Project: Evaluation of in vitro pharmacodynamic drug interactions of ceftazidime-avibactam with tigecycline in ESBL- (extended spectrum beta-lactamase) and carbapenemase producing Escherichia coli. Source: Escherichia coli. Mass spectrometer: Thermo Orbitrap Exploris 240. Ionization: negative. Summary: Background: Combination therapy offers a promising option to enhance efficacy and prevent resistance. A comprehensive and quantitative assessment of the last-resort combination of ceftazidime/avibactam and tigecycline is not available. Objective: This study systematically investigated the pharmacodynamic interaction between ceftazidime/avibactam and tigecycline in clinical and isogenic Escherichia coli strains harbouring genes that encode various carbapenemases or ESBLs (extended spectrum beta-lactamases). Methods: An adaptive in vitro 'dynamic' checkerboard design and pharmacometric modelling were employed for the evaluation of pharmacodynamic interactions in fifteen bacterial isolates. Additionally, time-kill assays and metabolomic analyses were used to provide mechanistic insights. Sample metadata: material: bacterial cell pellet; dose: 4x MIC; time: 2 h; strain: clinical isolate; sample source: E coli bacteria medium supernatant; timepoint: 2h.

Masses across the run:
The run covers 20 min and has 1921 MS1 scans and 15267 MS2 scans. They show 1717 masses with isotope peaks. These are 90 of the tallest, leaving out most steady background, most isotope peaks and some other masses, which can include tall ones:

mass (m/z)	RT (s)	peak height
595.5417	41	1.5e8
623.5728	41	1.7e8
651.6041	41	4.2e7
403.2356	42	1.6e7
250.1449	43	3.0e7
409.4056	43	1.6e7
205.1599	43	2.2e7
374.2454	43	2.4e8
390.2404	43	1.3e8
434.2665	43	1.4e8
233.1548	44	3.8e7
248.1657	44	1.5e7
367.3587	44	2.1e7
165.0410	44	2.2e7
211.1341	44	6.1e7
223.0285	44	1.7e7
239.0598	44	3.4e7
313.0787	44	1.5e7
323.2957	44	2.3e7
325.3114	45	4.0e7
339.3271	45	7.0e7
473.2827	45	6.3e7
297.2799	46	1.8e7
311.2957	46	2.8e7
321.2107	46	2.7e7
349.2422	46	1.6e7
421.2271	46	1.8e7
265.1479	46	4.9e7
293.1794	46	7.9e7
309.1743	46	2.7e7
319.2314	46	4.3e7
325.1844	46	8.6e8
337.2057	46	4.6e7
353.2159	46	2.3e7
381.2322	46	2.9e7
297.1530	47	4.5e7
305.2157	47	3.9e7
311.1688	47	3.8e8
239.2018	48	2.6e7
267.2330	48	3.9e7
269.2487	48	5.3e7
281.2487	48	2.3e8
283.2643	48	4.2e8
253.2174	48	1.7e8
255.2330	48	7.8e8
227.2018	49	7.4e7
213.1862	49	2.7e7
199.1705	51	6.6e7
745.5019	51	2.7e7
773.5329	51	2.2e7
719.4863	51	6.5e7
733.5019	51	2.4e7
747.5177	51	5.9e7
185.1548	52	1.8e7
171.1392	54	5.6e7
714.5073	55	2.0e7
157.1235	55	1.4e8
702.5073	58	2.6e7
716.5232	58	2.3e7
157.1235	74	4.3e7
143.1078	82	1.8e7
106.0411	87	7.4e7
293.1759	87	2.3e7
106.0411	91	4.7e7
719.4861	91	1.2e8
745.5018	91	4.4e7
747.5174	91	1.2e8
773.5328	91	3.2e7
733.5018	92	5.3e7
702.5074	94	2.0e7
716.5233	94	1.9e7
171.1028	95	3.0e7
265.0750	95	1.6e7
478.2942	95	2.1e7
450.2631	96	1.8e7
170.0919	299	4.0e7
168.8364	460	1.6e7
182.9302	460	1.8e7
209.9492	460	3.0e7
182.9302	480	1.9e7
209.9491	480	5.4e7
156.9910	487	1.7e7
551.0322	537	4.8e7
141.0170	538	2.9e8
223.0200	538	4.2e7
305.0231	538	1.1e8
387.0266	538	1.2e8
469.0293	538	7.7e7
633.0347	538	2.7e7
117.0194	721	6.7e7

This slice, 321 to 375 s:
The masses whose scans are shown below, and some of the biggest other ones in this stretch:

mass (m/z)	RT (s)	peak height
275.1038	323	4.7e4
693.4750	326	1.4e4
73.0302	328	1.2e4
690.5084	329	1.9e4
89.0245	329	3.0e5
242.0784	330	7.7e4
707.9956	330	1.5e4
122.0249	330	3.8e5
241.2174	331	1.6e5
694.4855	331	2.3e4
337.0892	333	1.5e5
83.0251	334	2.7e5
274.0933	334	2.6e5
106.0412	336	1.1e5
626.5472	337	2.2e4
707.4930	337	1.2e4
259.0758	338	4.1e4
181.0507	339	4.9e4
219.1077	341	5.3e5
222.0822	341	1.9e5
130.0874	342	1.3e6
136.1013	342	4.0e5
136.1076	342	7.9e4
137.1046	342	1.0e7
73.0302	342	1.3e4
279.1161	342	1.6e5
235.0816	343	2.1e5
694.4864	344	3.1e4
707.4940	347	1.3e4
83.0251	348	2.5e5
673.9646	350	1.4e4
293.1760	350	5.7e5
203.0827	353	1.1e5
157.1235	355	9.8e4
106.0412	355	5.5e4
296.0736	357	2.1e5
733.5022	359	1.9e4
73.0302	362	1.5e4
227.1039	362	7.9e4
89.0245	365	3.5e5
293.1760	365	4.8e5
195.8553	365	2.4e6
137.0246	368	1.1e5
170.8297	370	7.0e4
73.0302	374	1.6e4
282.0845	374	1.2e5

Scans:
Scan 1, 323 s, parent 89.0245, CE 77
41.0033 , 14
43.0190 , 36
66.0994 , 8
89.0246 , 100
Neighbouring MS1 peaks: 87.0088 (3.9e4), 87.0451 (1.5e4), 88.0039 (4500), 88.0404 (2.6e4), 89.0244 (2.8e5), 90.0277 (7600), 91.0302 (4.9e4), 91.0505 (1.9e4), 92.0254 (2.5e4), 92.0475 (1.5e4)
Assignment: Ion formula C3H5O3-; adduct and structure open.
Peak formulas, by exact mass: m/z 89.0246 C3H5O3- (precursor); m/z 43.0190 C2H3O- loss of CH2O2; m/z 41.0033 C2HO- loss of CH4O2

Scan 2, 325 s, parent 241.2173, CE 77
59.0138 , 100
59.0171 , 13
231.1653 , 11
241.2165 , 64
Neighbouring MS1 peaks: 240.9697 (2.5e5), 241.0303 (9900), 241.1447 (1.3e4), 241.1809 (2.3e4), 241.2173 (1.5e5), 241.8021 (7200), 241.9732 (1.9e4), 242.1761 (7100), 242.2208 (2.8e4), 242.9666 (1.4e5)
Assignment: C15H29O2-; most likely C15H30O2 as [M-H]-. No structure assigned.
Peak formulas, by exact mass: m/z 241.2165 C15H29O2- (precursor); m/z 59.0138 C2H3O2-
Chance of each structure for C15H30O2 [M-H]-: Tridecyl acetate, CCCCCCCCCCCCCOC(C)=O (0.16); 11-methyldodecyl acetate, CC(=O)OCCCCCCCCCCC(C)C (0.08); 2-tridecanyl acetate, CCCCCCCCCCCC(C)OC(C)=O (0.04); other (0.72)

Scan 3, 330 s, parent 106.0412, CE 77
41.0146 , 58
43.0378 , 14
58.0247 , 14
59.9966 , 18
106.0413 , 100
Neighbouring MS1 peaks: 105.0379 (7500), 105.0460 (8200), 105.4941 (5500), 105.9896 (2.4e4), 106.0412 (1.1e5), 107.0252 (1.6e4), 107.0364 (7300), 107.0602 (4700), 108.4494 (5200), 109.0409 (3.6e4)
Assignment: Ion formula C5H4N3-; adduct and structure open.
Chance of each structure for C5H5N3 [M-H]-: pyridine-2,5-diimine, N=C1C=CC(=N)N=C1 (0.16); other (0.84)

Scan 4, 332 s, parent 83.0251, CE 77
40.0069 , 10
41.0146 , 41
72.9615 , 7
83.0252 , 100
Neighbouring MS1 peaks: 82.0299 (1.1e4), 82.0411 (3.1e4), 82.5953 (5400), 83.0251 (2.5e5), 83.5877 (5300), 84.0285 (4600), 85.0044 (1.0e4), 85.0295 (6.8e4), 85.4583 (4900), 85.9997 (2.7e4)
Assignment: Ion formula C3H3N2O-; adduct and structure open.

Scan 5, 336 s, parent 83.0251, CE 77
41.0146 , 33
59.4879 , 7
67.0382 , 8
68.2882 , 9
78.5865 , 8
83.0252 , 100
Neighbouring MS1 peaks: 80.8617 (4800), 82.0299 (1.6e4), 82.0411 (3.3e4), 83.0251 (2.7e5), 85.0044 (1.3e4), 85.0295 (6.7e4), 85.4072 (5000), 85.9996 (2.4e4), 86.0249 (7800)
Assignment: Ion formula C3H3N2O-; adduct and structure open.

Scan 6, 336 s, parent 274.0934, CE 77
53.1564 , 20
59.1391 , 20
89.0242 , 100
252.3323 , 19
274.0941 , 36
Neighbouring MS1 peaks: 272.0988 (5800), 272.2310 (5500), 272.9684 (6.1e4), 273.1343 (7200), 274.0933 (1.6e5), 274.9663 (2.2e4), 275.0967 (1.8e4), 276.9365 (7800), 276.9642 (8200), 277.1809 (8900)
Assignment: C11H16NO7-; most likely C11H17NO7 as [M-H]-. No structure assigned. This scan alone may not settle the call.
Peak formulas, by exact mass: m/z 274.0941 C11H16NO7- (precursor); m/z 89.0242 C3H5O3-
Chance of each structure for C11H17NO7 [M-H]-: CC(O)=NC1C2OCC(O2)C(O)C1OC(C)C(=O)O (0.20); other (0.80)

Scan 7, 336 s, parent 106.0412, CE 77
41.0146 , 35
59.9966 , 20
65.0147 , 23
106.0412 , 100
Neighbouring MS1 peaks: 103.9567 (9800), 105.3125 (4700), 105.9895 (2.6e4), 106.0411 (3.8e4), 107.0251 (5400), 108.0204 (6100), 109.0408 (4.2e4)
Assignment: C5H4N3-; most likely C5H5N3 as [M-H]-. No structure assigned.
Peak formulas, by exact mass: m/z 106.0412 C5H4N3- (precursor); m/z 65.0147 C3HN2- loss of C2H3N

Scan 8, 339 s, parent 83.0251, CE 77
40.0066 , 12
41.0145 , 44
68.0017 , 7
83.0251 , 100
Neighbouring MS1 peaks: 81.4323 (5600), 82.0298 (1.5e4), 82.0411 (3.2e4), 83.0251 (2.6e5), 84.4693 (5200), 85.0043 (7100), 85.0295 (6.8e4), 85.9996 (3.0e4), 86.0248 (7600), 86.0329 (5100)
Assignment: C3H3N2O-; most likely C3H4N2O as [M-H]-. No structure assigned.
Peak formulas, by exact mass: m/z 83.0251 C3H3N2O- (precursor); m/z 68.0017 C2N2O-•
Chance of each structure for C3H4N2O [M-H]-: N-cyanoacetamide, CC(=O)NC#N (0.43); other (0.57)

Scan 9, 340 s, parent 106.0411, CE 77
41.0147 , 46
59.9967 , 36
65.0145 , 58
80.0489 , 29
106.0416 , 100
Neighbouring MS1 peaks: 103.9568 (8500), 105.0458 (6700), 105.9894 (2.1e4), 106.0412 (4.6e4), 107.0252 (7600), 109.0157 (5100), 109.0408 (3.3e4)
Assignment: C5H4N3-; most likely C5H5N3 as [M-H]-. No structure assigned.
Peak formulas, by exact mass: m/z 106.0416 C5H4N3- (precursor); m/z 65.0145 C3HN2- loss of C2H3N

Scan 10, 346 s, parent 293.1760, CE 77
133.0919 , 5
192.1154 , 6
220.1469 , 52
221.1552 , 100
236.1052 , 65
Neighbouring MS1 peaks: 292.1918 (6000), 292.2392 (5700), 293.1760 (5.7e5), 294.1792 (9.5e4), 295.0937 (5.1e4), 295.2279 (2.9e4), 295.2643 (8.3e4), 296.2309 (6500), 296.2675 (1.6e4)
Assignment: Formula only (level 4): ion C17H25O4-; adduct uncertain.
Peak formulas, by exact mass: m/z 236.1052 C13H16O4-•; m/z 221.1552 C14H21O2- loss of C3H4O2; m/z 220.1469 C14H20O2-•

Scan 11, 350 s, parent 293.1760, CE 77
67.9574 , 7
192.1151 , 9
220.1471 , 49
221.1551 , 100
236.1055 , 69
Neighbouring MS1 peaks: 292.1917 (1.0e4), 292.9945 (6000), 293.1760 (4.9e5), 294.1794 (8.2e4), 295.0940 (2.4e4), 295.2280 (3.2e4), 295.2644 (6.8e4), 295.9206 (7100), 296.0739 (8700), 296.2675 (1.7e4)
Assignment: Formula only (level 4): ion C17H25O4-; adduct uncertain.
Peak formulas, by exact mass: m/z 236.1055 C13H16O4-•; m/z 221.1551 C14H21O2- loss of C3H4O2; m/z 220.1471 C14H20O2-•

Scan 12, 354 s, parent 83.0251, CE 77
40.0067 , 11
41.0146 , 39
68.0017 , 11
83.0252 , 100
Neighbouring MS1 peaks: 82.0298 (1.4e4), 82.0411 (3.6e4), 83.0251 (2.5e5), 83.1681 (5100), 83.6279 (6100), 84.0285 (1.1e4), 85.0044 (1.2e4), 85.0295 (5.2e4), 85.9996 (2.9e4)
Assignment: C3H3N2O-; most likely C3H4N2O as [M-H]-. No structure assigned.
Peak formulas, by exact mass: m/z 83.0252 C3H3N2O- (precursor); m/z 68.0017 C2N2O-•
Chance of each structure for C3H4N2O [M-H]-: N-cyanoacetamide, CC(=O)NC#N (0.43); other (0.57)

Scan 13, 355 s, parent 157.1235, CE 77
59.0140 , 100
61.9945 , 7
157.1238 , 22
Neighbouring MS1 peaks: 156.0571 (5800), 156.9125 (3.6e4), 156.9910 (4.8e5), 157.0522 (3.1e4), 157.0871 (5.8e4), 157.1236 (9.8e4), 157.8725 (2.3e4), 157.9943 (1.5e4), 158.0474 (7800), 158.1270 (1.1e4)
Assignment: Ion formula C9H17O2-; adduct and structure open.
Peak formulas, by exact mass: m/z 157.1238 C9H17O2- (precursor); m/z 59.0140 C2H3O2- loss of C7H14
Chance of each structure for C9H18O2 [M-H]-: Heptyl acetate, CCCCCCCOC(C)=O (0.12); other (0.88)

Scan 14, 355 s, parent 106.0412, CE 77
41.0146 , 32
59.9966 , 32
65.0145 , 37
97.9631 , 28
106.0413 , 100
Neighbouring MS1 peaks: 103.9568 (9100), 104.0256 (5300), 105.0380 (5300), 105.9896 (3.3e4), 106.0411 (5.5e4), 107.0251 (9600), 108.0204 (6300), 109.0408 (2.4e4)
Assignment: C5H4N3-; most likely C5H5N3 as [M-H]-. No structure assigned.
Peak formulas, by exact mass: m/z 106.0413 C5H4N3- (precursor); m/z 65.0145 C3HN2- loss of C2H3N

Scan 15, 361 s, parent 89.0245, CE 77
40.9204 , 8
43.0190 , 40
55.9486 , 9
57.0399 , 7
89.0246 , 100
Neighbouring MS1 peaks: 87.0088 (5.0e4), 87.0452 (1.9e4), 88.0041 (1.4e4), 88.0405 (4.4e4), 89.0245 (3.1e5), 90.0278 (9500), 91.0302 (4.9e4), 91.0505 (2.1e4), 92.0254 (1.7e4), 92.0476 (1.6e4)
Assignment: Ion formula C3H5O3-; adduct and structure open.
Peak formulas, by exact mass: m/z 89.0246 C3H5O3- (precursor); m/z 43.0190 C2H3O- loss of CH2O2

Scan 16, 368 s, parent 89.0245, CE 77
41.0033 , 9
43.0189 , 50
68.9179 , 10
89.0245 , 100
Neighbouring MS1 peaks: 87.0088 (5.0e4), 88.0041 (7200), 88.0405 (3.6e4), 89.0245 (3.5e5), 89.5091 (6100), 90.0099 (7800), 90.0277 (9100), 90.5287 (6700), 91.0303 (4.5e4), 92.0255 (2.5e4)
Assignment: Ion formula C3H5O3-; adduct and structure open.
Peak formulas, by exact mass: m/z 89.0245 C3H5O3- (precursor); m/z 43.0189 C2H3O- loss of CH2O2; m/z 41.0033 C2HO- loss of CH4O2

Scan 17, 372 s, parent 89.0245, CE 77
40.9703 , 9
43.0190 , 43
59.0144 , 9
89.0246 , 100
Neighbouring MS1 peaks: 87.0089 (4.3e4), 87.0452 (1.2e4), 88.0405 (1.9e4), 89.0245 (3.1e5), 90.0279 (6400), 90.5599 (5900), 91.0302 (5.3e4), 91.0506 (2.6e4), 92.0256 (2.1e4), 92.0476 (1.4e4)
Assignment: Ion formula C3H5O3-; adduct and structure open.
Peak formulas, by exact mass: m/z 89.0246 C3H5O3- (precursor); m/z 59.0144 C2H3O2- loss of CH2O; m/z 43.0190 C2H3O- loss of CH2O2

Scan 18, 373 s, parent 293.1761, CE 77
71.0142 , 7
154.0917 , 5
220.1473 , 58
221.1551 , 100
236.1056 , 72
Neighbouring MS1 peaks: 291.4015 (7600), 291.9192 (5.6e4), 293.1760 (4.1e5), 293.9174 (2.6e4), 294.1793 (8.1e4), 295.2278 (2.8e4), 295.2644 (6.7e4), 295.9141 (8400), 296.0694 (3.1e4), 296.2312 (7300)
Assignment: Precursor ion composition C17H25O4-; no structure assigned.
Peak formulas, by exact mass: m/z 236.1056 C13H16O4-•; m/z 221.1551 C14H21O2- loss of C3H4O2; m/z 220.1473 C14H20O2-•; m/z 71.0142 C3H3O2-

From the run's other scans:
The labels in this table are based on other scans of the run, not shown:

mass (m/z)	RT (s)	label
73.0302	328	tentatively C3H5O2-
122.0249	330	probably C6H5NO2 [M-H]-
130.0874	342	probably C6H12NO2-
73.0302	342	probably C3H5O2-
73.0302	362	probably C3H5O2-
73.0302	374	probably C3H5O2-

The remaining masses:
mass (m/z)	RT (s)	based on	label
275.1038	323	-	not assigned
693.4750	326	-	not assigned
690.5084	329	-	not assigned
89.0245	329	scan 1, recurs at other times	C3H5O3- (perhaps background, or a peak's tail)
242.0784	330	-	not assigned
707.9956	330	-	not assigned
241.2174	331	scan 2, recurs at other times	probably C15H30O2 [M-H]- (perhaps background, or a peak's tail)
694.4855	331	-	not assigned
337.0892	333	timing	probably [M+NO3]- of the molecule that gives 274.0933 (C11H17NO7)
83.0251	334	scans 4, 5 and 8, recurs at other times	probably C3H4N2O [M-H]- (perhaps background, or a peak's tail)
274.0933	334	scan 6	probably C11H17NO7 [M-H]-
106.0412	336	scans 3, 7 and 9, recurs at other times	probably C5H5N3 [M-H]- (perhaps background, or a peak's tail)
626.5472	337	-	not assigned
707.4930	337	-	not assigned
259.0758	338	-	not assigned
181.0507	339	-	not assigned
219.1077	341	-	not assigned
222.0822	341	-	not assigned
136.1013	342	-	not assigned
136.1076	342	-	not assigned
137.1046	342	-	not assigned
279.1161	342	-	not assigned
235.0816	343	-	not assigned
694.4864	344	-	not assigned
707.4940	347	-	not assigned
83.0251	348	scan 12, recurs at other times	probably C3H4N2O [M-H]- (perhaps background, or a peak's tail)
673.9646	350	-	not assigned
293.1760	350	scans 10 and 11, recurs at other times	C17H25O4- (perhaps background, or a peak's tail)
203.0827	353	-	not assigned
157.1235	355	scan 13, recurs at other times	C9H17O2- (perhaps background, or a peak's tail)
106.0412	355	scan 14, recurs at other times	probably C5H5N3 [M-H]- (perhaps background, or a peak's tail)
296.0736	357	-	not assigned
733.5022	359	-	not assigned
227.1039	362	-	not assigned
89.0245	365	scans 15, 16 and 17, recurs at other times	C3H5O3- (perhaps background, or a peak's tail)
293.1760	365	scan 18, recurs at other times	C17H25O4- (perhaps background, or a peak's tail)
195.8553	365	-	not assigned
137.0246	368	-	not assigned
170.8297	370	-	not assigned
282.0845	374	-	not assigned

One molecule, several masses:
- At 334 s, 2 masses probably come from one molecule, C11H17NO7: 274.0933 [M-H]- and 337.0892 [M+NO3]-.